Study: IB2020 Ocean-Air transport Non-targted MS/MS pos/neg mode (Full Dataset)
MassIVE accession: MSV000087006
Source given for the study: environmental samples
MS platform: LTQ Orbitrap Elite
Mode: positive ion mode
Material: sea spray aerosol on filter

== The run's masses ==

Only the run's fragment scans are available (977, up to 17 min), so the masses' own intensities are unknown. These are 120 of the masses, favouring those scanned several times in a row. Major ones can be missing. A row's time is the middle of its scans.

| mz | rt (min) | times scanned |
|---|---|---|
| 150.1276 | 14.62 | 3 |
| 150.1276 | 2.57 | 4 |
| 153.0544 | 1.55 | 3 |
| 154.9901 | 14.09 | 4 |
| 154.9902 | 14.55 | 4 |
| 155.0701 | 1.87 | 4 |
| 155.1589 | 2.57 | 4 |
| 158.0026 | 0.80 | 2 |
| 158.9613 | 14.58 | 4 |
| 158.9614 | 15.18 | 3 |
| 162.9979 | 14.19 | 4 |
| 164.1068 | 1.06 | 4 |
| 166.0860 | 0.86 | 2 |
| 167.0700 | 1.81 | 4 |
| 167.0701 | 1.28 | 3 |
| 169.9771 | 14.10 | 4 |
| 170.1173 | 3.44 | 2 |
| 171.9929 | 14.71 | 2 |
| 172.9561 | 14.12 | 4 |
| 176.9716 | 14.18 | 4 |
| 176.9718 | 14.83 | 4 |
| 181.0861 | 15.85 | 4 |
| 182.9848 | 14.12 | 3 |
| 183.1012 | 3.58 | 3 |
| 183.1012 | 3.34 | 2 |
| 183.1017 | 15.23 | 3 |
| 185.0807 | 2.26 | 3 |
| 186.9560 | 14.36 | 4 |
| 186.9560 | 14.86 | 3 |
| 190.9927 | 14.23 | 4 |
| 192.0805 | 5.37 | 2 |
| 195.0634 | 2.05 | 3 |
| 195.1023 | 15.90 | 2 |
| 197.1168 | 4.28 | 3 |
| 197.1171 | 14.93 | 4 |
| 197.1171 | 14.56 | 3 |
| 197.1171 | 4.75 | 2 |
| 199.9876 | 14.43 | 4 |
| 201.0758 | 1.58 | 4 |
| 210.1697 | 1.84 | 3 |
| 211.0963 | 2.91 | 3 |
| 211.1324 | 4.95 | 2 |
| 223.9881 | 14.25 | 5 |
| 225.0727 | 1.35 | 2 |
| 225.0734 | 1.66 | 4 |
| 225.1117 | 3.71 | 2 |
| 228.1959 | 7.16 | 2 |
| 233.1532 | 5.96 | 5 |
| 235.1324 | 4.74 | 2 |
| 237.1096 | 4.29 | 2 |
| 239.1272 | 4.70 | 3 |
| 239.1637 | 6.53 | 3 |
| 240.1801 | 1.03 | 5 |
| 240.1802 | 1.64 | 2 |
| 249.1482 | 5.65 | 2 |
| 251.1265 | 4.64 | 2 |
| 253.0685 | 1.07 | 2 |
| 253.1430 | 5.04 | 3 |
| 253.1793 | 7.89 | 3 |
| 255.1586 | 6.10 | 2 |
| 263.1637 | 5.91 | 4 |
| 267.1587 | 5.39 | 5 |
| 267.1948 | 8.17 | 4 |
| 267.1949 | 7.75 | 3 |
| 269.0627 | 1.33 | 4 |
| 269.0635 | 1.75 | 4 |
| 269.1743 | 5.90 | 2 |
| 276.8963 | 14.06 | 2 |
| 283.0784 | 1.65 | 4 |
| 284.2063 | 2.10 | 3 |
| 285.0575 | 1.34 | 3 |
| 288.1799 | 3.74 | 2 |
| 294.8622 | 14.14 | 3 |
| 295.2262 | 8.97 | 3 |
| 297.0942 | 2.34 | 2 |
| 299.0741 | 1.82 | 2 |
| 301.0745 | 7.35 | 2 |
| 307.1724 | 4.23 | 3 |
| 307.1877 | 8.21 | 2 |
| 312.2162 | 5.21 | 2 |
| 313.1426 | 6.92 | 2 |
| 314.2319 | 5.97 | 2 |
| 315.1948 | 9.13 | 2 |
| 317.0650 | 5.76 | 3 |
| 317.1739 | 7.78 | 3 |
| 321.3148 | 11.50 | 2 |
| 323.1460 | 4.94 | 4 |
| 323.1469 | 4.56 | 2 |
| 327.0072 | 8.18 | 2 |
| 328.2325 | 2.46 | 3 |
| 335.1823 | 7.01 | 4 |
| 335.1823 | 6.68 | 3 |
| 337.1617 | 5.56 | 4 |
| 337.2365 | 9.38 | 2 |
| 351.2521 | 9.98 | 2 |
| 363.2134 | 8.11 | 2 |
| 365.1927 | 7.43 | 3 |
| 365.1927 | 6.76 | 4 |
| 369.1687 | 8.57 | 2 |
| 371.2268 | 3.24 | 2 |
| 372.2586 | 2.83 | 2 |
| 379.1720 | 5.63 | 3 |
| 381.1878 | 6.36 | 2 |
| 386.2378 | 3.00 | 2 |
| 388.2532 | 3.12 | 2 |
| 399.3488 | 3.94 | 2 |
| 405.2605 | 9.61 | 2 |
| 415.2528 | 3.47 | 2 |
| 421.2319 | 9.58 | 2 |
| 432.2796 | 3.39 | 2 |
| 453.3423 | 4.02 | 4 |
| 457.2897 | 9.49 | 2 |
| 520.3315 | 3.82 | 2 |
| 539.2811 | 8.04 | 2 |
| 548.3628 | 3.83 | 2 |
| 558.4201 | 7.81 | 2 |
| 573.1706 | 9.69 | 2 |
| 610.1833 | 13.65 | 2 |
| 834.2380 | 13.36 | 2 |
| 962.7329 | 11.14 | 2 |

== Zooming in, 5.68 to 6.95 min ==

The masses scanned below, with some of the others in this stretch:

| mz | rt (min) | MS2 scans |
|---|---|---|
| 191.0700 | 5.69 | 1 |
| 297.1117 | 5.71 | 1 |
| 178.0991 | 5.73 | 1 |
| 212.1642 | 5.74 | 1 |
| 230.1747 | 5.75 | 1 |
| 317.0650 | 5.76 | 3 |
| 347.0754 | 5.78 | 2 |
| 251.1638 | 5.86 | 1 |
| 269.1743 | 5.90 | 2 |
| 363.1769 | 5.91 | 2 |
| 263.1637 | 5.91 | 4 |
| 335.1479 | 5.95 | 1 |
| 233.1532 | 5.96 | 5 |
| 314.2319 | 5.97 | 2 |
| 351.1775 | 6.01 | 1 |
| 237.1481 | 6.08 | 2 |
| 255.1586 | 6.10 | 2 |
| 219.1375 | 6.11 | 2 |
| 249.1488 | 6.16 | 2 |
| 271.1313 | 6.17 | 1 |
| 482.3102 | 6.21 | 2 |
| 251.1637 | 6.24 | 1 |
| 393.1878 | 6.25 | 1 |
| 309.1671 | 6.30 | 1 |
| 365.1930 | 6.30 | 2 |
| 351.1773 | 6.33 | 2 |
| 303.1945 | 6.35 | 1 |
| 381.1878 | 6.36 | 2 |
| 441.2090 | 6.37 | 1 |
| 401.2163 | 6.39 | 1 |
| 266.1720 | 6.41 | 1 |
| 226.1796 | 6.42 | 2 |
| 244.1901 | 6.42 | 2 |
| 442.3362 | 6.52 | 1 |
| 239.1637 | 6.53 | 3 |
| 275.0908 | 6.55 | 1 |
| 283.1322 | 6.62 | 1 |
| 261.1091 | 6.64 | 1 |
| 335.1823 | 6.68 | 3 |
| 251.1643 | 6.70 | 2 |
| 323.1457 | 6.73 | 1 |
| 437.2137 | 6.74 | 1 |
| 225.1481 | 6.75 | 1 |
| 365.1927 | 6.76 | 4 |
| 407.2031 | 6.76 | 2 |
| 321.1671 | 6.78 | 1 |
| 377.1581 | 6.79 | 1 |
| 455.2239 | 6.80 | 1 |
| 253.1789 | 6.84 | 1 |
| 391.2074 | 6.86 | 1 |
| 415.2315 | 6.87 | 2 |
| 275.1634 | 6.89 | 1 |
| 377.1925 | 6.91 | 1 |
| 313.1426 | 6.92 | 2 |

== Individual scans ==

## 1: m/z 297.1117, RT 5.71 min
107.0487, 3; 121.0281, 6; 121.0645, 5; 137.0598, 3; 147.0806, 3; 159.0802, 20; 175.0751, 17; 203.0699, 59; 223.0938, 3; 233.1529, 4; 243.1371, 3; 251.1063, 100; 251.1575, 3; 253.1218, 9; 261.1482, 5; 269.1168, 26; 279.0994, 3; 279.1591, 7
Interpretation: The ion is C18H17O4+.
Assigned peaks:
121.0281: C7H5O2+ loss of C11H12O2
121.0645: C8H9O+ loss of C10H8O3
159.0802: C11H11O+ loss of C7H6O3
175.0751: C11H11O2+ loss of C7H6O2
203.0699: C12H11O3+ loss of C6H6O
251.1063: C17H15O2+ loss of CH2O2
253.1218: C17H17O2+ loss of CO2
269.1168: C17H17O3+ loss of CO

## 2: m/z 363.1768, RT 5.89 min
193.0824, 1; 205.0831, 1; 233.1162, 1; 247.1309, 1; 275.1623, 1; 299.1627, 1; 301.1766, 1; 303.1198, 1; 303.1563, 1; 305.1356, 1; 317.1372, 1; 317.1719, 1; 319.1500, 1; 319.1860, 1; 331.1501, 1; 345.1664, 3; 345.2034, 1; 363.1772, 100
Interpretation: Ion C18H28NaO6+, likely [M+Na]+ of C18H28O6; structure open.
Assigned peaks:
193.0824: C9H14NaO3+ loss of C9H14O3
205.0831: C10H14NaO3+ loss of C8H14O3
233.1162: C14H17O3+
275.1623: C17H23O3+
301.1766: C17H26NaO3+ loss of CH2O3
303.1198: C15H20NaO5+ loss of C3H8O
303.1563: C16H24NaO4+ loss of C2H4O2
305.1356: C15H22NaO5+ loss of C3H6O
317.1719: C17H26NaO4+ loss of CH2O2
319.1500: C16H24NaO5+ loss of C2H4O
319.1860: C17H28NaO4+ loss of CO2
331.1501: C17H24NaO5+ loss of CH4O
345.1664: C18H26NaO5+ loss of H2O
363.1772: C18H28NaO6+ (precursor)

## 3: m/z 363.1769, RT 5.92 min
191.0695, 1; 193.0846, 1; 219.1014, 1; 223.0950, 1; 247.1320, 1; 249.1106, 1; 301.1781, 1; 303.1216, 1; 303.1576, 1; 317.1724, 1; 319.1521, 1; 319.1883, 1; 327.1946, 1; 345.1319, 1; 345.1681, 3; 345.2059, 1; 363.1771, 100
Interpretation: Ion C18H28NaO6+, likely [M+Na]+ of C18H28O6; structure open.

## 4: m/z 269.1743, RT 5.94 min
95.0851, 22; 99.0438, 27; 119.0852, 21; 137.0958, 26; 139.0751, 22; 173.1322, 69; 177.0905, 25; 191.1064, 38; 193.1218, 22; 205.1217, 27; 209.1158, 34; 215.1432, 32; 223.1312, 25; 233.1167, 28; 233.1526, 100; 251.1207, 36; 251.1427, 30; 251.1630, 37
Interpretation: Ion C15H25O4+, likely [M+H]+ of C15H24O4; structure open.
Assigned peaks:
95.0851: C7H11+ loss of C8H14O4
99.0438: C5H7O2+ loss of C10H18O2
119.0852: C9H11+ loss of C6H14O4
137.0958: C9H13O+ loss of C6H12O3
139.0751: C8H11O2+ loss of C7H14O2
173.1322: C13H17+
191.1064: C12H15O2+
193.1218: C12H17O2+ loss of C3H8O2
205.1217: C13H17O2+
209.1158: C12H17O3+ loss of C3H8O
215.1432: C15H19O+ loss of 3 H2O
223.1312: C13H19O3+ loss of C2H6O
233.1526: C15H21O2+ loss of 2 H2O
251.1630: C15H23O3+ loss of H2O

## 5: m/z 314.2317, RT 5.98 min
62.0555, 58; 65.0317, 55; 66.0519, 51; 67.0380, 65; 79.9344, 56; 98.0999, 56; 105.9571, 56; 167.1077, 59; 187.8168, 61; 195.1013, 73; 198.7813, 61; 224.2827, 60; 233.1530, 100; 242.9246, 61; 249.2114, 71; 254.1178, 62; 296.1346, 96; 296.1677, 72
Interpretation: Ion formula probably C17H32NO4+.

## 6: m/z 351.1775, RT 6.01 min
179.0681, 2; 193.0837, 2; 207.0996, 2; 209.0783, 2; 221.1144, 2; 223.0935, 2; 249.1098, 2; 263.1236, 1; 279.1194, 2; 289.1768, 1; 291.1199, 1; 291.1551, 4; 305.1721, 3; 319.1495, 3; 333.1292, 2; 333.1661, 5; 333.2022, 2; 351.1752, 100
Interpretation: Ion formula probably C17H28NaO6+. A better scan would help confirm this.
Assigned peaks:
179.0681: C8H12NaO3+ loss of C9H16O3
193.0837: C9H14NaO3+ loss of C8H14O3
209.0783: C9H14NaO4+ loss of C8H14O2
221.1144: C11H18NaO3+ loss of C6H10O3
223.0935: C10H16NaO4+ loss of C7H12O2
249.1098: C12H18NaO4+ loss of C5H10O2
263.1236: C13H20NaO4+ loss of C4H8O2
279.1194: C13H20NaO5+ loss of C4H8O
289.1768: C16H26NaO3+ loss of CH2O3
291.1199: C14H20NaO5+ loss of C3H8O
291.1551: C15H24NaO4+ loss of C2H4O2
305.1721: C16H26NaO4+ loss of CH2O2
319.1495: C16H24NaO5+ loss of CH4O
333.1661: C17H26NaO5+ loss of H2O
351.1752: C17H28NaO6+ (precursor)

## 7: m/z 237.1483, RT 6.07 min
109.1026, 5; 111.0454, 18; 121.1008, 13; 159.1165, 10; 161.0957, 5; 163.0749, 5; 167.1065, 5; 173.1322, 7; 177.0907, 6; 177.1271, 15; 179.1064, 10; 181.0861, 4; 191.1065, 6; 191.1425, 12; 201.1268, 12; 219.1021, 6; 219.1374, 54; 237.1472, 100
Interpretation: Ion C14H21O3+, likely [M+H]+ of C14H20O3; structure open.
Assigned peaks:
121.1008: C9H13+ loss of C5H8O3
159.1165: C12H15+ loss of C2H6O3
161.0957: C11H13O+ loss of C3H8O2
163.0749: C10H11O2+ loss of C4H10O
167.1065: C10H15O2+ loss of C4H6O
173.1322: C13H17+ loss of CH2O2 + H2O
177.0907: C11H13O2+ loss of C3H8O
177.1271: C12H17O+ loss of C2H4O2
179.1064: C11H15O2+ loss of C3H6O
181.0861: C10H13O3+ loss of C4H8
191.1065: C12H15O2+ loss of C2H6O
191.1425: C13H19O+ loss of CH2O2
201.1268: C14H17O+ loss of 2 H2O
219.1374: C14H19O2+ loss of H2O
237.1472: C14H21O3+ (precursor)

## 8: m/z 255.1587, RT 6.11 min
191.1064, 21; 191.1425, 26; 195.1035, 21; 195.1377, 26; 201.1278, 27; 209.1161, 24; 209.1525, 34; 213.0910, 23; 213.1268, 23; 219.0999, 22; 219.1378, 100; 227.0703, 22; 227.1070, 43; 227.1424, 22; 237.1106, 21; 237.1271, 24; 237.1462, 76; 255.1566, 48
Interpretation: Ion C14H23O4+, likely [M+H]+ of C14H22O4; structure open.
Assigned peaks:
191.1064: C12H15O2+
191.1425: C13H19O+ loss of CH2O2 + H2O
195.1377: C12H19O2+ loss of C2H4O2
201.1278: C14H17O+ loss of 3 H2O
209.1161: C12H17O3+ loss of C2H6O
209.1525: C13H21O2+ loss of CH2O2
219.1378: C14H19O2+ loss of 2 H2O
255.1566: C14H23O4+ (precursor)

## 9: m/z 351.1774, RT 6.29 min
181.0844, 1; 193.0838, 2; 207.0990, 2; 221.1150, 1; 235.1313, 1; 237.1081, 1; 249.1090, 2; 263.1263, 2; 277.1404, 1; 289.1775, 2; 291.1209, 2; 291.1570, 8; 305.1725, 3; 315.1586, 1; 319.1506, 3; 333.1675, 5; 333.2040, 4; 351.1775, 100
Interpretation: Ion formula probably C17H28NaO6+. A better scan would help confirm this.
Assigned peaks:
181.0844: C10H13O3+ loss of C7H15NaO3
193.0838: C9H14NaO3+ loss of C8H14O3
207.0990: C10H16NaO3+ loss of C7H12O3
221.1150: C11H18NaO3+ loss of C6H10O3
235.1313: C14H19O3+
237.1081: C11H18NaO4+ loss of C6H10O2
249.1090: C12H18NaO4+ loss of C5H10O2
263.1263: C15H19O4+
277.1404: C14H22NaO4+ loss of C3H6O2
289.1775: C16H26NaO3+ loss of CH2O3
305.1725: C16H26NaO4+ loss of CH2O2
319.1506: C16H24NaO5+ loss of CH4O
333.1675: C17H26NaO5+ loss of H2O
351.1775: C17H28NaO6+ (precursor)

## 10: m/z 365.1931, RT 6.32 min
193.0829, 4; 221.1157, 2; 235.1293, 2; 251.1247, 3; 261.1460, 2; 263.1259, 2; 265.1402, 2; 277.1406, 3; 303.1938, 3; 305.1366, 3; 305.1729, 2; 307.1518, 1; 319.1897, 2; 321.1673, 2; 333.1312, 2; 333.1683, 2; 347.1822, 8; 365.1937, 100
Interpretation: Ion formula probably C18H30NaO6+.
Assigned peaks:
193.0829: C9H14NaO3+ loss of C9H16O3
221.1157: C13H17O3+
235.1293: C12H20NaO3+ loss of C6H10O3
251.1247: C12H20NaO4+ loss of C6H10O2
261.1460: C14H22NaO3+ loss of C4H8O3
265.1402: C13H22NaO4+ loss of C5H8O2
277.1406: C14H22NaO4+ loss of C4H8O2
305.1729: C18H25O4+
307.1518: C15H24NaO5+ loss of C3H6O
321.1673: C16H26NaO5+ loss of C2H4O
347.1822: C18H28NaO5+ loss of H2O
365.1937: C18H30NaO6+ (precursor)

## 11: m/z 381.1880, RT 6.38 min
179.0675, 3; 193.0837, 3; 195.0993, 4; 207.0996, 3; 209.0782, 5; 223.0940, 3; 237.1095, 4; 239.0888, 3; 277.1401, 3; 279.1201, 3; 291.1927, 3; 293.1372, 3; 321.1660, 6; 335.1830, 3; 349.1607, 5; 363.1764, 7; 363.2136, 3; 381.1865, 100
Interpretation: Ion formula probably C18H30NaO7+.
Assigned peaks:
179.0675: C8H12NaO3+
193.0837: C9H14NaO3+ loss of C9H16O4
195.0993: C9H16NaO3+ loss of C9H14O4
209.0782: C9H14NaO4+ loss of C9H16O3
223.0940: C10H16NaO4+ loss of C8H14O3
237.1095: C11H18NaO4+ loss of C7H12O3
239.0888: C10H16NaO5+ loss of C8H14O2
277.1401: C14H22NaO4+ loss of C4H8O3
279.1201: C13H20NaO5+ loss of C5H10O2
291.1927: C16H28NaO3+ loss of C2H2O4
293.1372: C16H21O5+
321.1660: C16H26NaO5+ loss of C2H4O2
335.1830: C17H28NaO5+ loss of CH2O2
349.1607: C17H26NaO6+ loss of CH4O
363.1764: C18H28NaO6+ loss of H2O
381.1865: C18H30NaO7+ (precursor)

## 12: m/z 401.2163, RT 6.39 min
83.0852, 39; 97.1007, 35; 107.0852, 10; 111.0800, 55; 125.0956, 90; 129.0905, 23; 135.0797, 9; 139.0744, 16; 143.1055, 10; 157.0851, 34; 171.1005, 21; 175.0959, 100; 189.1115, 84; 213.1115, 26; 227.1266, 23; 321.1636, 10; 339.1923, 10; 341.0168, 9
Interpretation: The ion is C20H33O8+.
Assigned peaks:
83.0852: C6H11+
97.1007: C7H13+
107.0852: C8H11+
111.0800: C7H11O+
125.0956: C8H13O+
129.0905: C7H13O2+
135.0797: C9H11O+
139.0744: C8H11O2+
143.1055: C8H15O2+
157.0851: C8H13O3+
171.1005: C9H15O3+
175.0959: C8H15O4+
189.1115: C9H17O4+
213.1115: C11H17O4+ loss of C9H16O4
227.1266: C12H19O4+ loss of C8H14O4

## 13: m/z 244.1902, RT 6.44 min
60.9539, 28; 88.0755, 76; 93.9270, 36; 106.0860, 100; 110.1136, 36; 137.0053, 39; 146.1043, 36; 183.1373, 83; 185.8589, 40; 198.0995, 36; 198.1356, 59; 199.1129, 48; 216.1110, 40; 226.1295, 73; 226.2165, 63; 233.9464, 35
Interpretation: Ion C13H26NO3+, likely [M+H]+ of C13H25NO3; structure open.

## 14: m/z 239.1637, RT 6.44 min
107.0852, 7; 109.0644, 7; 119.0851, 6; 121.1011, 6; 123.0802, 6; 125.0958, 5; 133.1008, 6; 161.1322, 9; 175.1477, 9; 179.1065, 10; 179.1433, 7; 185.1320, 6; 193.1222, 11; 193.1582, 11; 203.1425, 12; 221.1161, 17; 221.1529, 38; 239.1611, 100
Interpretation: Mass differences fit H2O to 221.1529, 2 H2O to 203.1425, CH2O2 to 193.1582, C2H6O to 193.1222. Fragments with one fitting formula: 161.1322 C12H17+, 133.1008 C10H13+, 125.0958 C8H13O+, 123.0802 C8H11O+, 121.1011 C9H13+, 119.0851 C9H11+, 109.0644 C7H9O+, 107.0852 C8H11+.

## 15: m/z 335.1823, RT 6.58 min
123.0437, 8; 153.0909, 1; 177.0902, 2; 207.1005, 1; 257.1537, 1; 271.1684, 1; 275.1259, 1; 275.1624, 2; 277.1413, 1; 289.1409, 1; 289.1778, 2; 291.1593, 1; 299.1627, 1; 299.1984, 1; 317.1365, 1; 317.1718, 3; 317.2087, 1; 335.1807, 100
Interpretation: Ion formula probably C17H28NaO5+. Another ion of the same compound would help confirm this.
Assigned peaks:
123.0437: C7H7O2+
153.0909: C9H13O2+ loss of C8H15NaO3
177.0902: C11H13O2+
207.1005: C12H15O3+
257.1537: C17H21O2+
275.1624: C17H23O3+
289.1409: C15H22NaO4+ loss of C2H6O
317.1718: C17H26NaO4+ loss of H2O
335.1807: C17H28NaO5+ (precursor)

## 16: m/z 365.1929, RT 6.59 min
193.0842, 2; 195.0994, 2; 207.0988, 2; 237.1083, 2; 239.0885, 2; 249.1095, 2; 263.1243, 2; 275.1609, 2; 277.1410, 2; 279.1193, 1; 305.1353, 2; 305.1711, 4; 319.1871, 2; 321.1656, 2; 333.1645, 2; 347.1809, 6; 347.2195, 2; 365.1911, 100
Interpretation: Ion formula probably C18H30NaO6+.
Assigned peaks:
195.0994: C9H16NaO3+ loss of C9H14O3
207.0988: C10H16NaO3+ loss of C8H14O3
237.1083: C11H18NaO4+ loss of C7H12O2
239.0885: C10H16NaO5+ loss of C8H14O
249.1095: C12H18NaO4+ loss of C6H12O2
263.1243: C13H20NaO4+ loss of C5H10O2
275.1609: C15H24NaO3+ loss of C3H6O3
277.1410: C14H22NaO4+ loss of C4H8O2
279.1193: C13H20NaO5+ loss of C5H10O
305.1353: C15H22NaO5+ loss of C3H8O
305.1711: C16H26NaO4+ loss of C2H4O2
319.1871: C17H28NaO4+ loss of CH2O2
321.1656: C16H26NaO5+ loss of C2H4O
347.1809: C18H28NaO5+ loss of H2O
365.1911: C18H30NaO6+ (precursor)

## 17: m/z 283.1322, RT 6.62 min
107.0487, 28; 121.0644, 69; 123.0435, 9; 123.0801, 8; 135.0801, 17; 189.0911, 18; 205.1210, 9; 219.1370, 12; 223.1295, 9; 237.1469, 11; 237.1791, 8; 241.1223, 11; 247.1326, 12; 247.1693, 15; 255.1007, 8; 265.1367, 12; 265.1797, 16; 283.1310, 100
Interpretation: The ion is C18H19O3+.
Assigned peaks:
107.0487: C7H7O+ loss of C11H12O2
121.0644: C8H9O+ loss of C10H10O2
123.0435: C7H7O2+ loss of C11H12O
123.0801: C8H11O+ loss of C10H8O2
135.0801: C9H11O+ loss of C9H8O2
189.0911: C12H13O2+ loss of C6H6O
241.1223: C16H17O2+ loss of C2H2O
255.1007: C16H15O3+ loss of C2H4
283.1310: C18H19O3+ (precursor)

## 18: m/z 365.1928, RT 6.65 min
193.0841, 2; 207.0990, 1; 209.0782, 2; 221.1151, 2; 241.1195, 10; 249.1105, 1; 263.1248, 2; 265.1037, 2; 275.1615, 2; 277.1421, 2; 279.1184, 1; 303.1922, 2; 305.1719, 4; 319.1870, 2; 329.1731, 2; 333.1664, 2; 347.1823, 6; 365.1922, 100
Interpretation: Ion formula probably C18H30NaO6+.
Assigned peaks:
207.0990: C10H16NaO3+ loss of C8H14O3
209.0782: C9H14NaO4+ loss of C9H16O2
221.1151: C11H18NaO3+ loss of C7H12O3
263.1248: C13H20NaO4+ loss of C5H10O2
265.1037: C12H18NaO5+ loss of C6H12O
275.1615: C15H24NaO3+ loss of C3H6O3
277.1421: C16H21O4+
279.1184: C13H20NaO5+ loss of C5H10O
303.1922: C17H28NaO3+ loss of CH2O3
305.1719: C16H26NaO4+ loss of C2H4O2
319.1870: C17H28NaO4+ loss of CH2O2
333.1664: C17H26NaO5+ loss of CH4O
347.1823: C18H28NaO5+ loss of H2O
365.1922: C18H30NaO6+ (precursor)

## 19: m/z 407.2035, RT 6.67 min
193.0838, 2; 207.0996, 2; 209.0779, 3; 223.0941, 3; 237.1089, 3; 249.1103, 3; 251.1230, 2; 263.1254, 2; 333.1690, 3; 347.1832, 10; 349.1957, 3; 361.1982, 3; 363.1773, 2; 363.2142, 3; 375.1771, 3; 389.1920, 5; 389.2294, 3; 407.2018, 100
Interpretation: Ion C20H32NaO7+, likely [M+Na]+ of C20H32O7; structure open.
Assigned peaks:
193.0838: C9H14NaO3+
209.0779: C9H14NaO4+ loss of C11H18O3
223.0941: C10H16NaO4+ loss of C10H16O3
237.1089: C11H18NaO4+ loss of C9H14O3
263.1254: C13H20NaO4+ loss of C7H12O3
333.1690: C19H25O5+
361.1982: C19H30NaO5+ loss of CH2O2
363.1773: C18H28NaO6+ loss of C2H4O
363.2142: C19H32NaO5+ loss of CO2
375.1771: C19H28NaO6+ loss of CH4O
389.1920: C20H30NaO6+ loss of H2O
407.2018: C20H32NaO7+ (precursor)

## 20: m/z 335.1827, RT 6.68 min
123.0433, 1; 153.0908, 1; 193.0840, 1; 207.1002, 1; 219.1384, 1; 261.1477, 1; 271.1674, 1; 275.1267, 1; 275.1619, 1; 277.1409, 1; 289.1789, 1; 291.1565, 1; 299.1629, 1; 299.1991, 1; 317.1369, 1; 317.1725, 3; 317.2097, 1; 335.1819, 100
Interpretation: Ion formula probably C17H28NaO5+. This spectrum alone may not be enough to confirm it.
Assigned peaks:
123.0433: C7H7O2+
153.0908: C9H13O2+ loss of C8H15NaO3
207.1002: C12H15O3+
261.1477: C16H21O3+
275.1619: C15H24NaO3+ loss of C2H4O2
277.1409: C14H22NaO4+ loss of C3H6O
291.1565: C15H24NaO4+ loss of C2H4O
317.1725: C17H26NaO4+ loss of H2O
335.1819: C17H28NaO5+ (precursor)

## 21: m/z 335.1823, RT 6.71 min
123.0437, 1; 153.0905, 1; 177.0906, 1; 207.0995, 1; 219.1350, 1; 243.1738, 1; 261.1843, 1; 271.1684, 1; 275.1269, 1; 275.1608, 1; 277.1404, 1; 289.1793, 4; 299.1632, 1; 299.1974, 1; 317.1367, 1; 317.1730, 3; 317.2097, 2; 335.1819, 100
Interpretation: Ion formula probably C17H28NaO5+. This spectrum alone may not be enough to confirm it.

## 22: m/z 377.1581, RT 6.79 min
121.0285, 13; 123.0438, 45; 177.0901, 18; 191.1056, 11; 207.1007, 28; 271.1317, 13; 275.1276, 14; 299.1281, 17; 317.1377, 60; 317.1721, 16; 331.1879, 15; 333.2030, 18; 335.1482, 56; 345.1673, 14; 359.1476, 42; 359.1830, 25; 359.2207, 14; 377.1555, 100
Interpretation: The ion is C20H25O7+.
Assigned peaks:
121.0285: C7H5O2+
123.0438: C7H7O2+
177.0901: C11H13O2+
191.1056: C12H15O2+ loss of C8H10O5
207.1007: C12H15O3+ loss of C8H10O4
271.1317: C17H19O3+ loss of C3H6O4
275.1276: C16H19O4+ loss of C4H6O3
317.1377: C18H21O5+ loss of C2H4O2
335.1482: C18H23O6+ loss of C2H2O
359.1476: C20H23O6+ loss of H2O
377.1555: C20H25O7+ (precursor)

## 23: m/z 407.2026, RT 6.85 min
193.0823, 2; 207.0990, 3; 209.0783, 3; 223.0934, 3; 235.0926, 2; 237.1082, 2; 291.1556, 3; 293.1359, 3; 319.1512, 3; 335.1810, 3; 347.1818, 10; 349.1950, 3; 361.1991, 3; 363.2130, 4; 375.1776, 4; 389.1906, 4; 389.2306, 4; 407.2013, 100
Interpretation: Ion C20H32NaO7+, likely [M+Na]+ of C20H32O7; structure open.
Assigned peaks:
193.0823: C9H14NaO3+
207.0990: C10H16NaO3+
209.0783: C9H14NaO4+ loss of C11H18O3
223.0934: C10H16NaO4+ loss of C10H16O3
235.0926: C11H16NaO4+ loss of C9H16O3
237.1082: C11H18NaO4+ loss of C9H14O3
291.1556: C15H24NaO4+ loss of C5H8O3
293.1359: C14H22NaO5+ loss of C6H10O2
319.1512: C16H24NaO5+ loss of C4H8O2
335.1810: C17H28NaO5+ loss of C3H4O2
347.1818: C18H28NaO5+ loss of C2H4O2
363.2130: C19H32NaO5+ loss of CO2
375.1776: C19H28NaO6+ loss of CH4O
407.2013: C20H32NaO7+ (precursor)

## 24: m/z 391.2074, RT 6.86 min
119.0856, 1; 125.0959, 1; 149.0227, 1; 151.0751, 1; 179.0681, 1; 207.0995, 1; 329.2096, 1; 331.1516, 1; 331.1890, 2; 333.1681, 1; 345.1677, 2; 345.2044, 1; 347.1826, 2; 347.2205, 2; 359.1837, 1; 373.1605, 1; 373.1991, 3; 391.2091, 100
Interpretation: Ion formula probably C20H32NaO6+.
Assigned peaks:
119.0856: C9H11+
125.0959: C8H13O+
149.0227: C8H5O3+
151.0751: C9H11O2+
179.0681: C8H12NaO3+
207.0995: C10H16NaO3+ loss of C10H16O3
331.1516: C17H24NaO5+ loss of C3H8O
331.1890: C20H27O4+
347.1826: C18H28NaO5+ loss of C2H4O
391.2091: C20H32NaO6+ (precursor)

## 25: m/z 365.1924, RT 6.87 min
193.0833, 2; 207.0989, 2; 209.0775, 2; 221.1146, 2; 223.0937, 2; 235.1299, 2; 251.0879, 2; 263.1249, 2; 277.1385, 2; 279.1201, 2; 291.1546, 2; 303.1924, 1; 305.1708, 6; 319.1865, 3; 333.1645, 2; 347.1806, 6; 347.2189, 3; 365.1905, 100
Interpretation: Ion formula probably C18H30NaO6+.
Assigned peaks:
193.0833: C9H14NaO3+ loss of C9H16O3
207.0989: C10H16NaO3+ loss of C8H14O3
209.0775: C9H14NaO4+ loss of C9H16O2
221.1146: C11H18NaO3+ loss of C7H12O3
223.0937: C10H16NaO4+ loss of C8H14O2
235.1299: C12H20NaO3+ loss of C6H10O3
251.0879: C11H16NaO5+ loss of C7H14O
263.1249: C13H20NaO4+ loss of C5H10O2
279.1201: C13H20NaO5+ loss of C5H10O
303.1924: C17H28NaO3+ loss of CH2O3
305.1708: C16H26NaO4+ loss of C2H4O2
319.1865: C17H28NaO4+ loss of CH2O2
347.1806: C18H28NaO5+ loss of H2O
365.1905: C18H30NaO6+ (precursor)

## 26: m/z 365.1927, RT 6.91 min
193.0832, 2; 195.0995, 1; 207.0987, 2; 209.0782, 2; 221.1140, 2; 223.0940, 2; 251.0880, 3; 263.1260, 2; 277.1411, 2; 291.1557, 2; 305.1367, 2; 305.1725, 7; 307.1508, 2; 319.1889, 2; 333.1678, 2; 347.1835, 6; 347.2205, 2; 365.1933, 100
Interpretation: Ion formula probably C18H30NaO6+.
Assigned peaks:
193.0832: C9H14NaO3+ loss of C9H16O3
195.0995: C9H16NaO3+ loss of C9H14O3
207.0987: C10H16NaO3+ loss of C8H14O3
209.0782: C9H14NaO4+ loss of C9H16O2
221.1140: C11H18NaO3+ loss of C7H12O3
223.0940: C10H16NaO4+ loss of C8H14O2
251.0880: C11H16NaO5+ loss of C7H14O
277.1411: C14H22NaO4+ loss of C4H8O2
291.1557: C15H24NaO4+ loss of C3H6O2
305.1725: C16H26NaO4+ loss of C2H4O2
307.1508: C15H24NaO5+ loss of C3H6O
365.1933: C18H30NaO6+ (precursor)

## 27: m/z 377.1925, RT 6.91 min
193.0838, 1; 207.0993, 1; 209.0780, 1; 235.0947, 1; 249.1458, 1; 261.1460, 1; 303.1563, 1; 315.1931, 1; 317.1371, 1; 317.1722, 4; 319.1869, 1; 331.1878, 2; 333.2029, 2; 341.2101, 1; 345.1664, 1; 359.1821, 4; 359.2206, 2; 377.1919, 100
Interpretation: Ion formula probably C19H30NaO6+.
Assigned peaks:
193.0838: C9H14NaO3+ loss of C10H16O3
207.0993: C10H16NaO3+ loss of C9H14O3
209.0780: C9H14NaO4+ loss of C10H16O2
249.1458: C13H22NaO3+ loss of C6H8O3
261.1460: C14H22NaO3+ loss of C5H8O3
303.1563: C16H24NaO4+ loss of C3H6O2
315.1931: C18H28NaO3+ loss of CH2O3
317.1722: C17H26NaO4+ loss of C2H4O2
319.1869: C17H28NaO4+ loss of C2H2O2
331.1878: C18H28NaO4+ loss of CH2O2
333.2029: C18H30NaO4+ loss of CO2
345.1664: C18H26NaO5+ loss of CH4O
359.1821: C19H28NaO5+ loss of H2O
377.1919: C19H30NaO6+ (precursor)

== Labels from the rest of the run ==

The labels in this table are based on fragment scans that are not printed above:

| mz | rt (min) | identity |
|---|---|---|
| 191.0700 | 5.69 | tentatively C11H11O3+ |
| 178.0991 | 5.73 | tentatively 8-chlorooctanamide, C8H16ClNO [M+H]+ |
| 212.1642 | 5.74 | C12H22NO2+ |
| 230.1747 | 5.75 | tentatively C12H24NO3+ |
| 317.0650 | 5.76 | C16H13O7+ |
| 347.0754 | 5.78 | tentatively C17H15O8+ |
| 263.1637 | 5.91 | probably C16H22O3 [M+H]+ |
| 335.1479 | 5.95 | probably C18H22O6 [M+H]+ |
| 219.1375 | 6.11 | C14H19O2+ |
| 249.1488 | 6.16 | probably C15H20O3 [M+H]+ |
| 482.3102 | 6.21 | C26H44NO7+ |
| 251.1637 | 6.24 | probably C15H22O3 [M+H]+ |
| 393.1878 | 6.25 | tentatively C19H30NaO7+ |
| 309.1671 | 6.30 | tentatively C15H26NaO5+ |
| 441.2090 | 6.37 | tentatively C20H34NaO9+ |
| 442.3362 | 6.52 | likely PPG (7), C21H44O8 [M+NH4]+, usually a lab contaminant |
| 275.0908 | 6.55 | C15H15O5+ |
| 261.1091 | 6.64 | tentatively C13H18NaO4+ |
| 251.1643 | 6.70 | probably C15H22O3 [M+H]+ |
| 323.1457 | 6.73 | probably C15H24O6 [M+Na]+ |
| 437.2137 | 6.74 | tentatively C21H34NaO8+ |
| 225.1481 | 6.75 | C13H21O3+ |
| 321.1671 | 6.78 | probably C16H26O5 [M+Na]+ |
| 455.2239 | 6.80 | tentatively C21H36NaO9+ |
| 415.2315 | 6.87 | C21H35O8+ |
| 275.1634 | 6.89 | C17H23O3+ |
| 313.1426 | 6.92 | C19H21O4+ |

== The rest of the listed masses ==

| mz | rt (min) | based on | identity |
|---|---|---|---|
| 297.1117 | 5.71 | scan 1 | C18H17O4+ |
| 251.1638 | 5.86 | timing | probably [M+H-H2O]+ of the molecule that gives 269.1743 (C15H24O4) |
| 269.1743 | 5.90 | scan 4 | probably C15H24O4 [M+H]+ |
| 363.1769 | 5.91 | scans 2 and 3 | probably C18H28O6 [M+Na]+ |
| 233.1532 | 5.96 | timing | probably [M+H-2H2O]+ of the molecule that gives 269.1743 (C15H24O4) |
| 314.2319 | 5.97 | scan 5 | tentatively C17H32NO4+ |
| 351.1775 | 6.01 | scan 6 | tentatively C17H28NaO6+ |
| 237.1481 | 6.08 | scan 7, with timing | probably [M+H-H2O]+ of the molecule that gives 255.1586 (C14H22O4) |
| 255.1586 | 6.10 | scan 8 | probably C14H22O4 [M+H]+ |
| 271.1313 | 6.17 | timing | probably [M+Na]+ of the molecule that gives 249.1488 (C15H20O3) |
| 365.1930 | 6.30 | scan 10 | tentatively C18H30NaO6+ |
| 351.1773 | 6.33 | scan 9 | tentatively C17H28NaO6+ |
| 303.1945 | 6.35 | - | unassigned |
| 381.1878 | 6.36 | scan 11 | tentatively C18H30NaO7+ |
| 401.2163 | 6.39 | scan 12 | C20H33O8+ |
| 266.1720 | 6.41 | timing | probably [M+Na]+ of the molecule that gives 244.1901 (C13H25NO3) |
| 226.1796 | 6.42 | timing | probably [M+H-H2O]+ of the molecule that gives 244.1901 (C13H25NO3) |
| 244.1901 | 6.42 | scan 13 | probably C13H25NO3 [M+H]+ |
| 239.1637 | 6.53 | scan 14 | unassigned |
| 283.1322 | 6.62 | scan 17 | C18H19O3+ |
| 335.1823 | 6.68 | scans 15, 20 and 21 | tentatively C17H28NaO5+ |
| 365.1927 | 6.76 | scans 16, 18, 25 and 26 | tentatively C18H30NaO6+ |
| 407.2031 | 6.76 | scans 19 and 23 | probably C20H32O7 [M+Na]+ |
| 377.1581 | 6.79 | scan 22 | C20H25O7+ |
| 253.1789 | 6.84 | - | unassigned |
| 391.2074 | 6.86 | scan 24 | tentatively C20H32NaO6+ |
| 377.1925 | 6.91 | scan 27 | tentatively C19H30NaO6+ |

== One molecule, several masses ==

- At 5.90 min, 3 masses probably come from one molecule, C15H24O4: 269.1743 [M+H]+, 251.1638 [M+H-H2O]+ and 233.1532 [M+H-2H2O]+.
- At 6.10 min, 2 masses probably come from one molecule, C14H22O4: 255.1586 [M+H]+ and 237.1481 [M+H-H2O]+.
- At 6.16 min, 2 masses probably come from one molecule, C15H20O3: 249.1488 [M+H]+ and 271.1313 [M+Na]+.
- At 6.42 min, 3 masses probably come from one molecule, C13H25NO3: 244.1901 [M+H]+, 266.1720 [M+Na]+ and 226.1796 [M+H-H2O]+.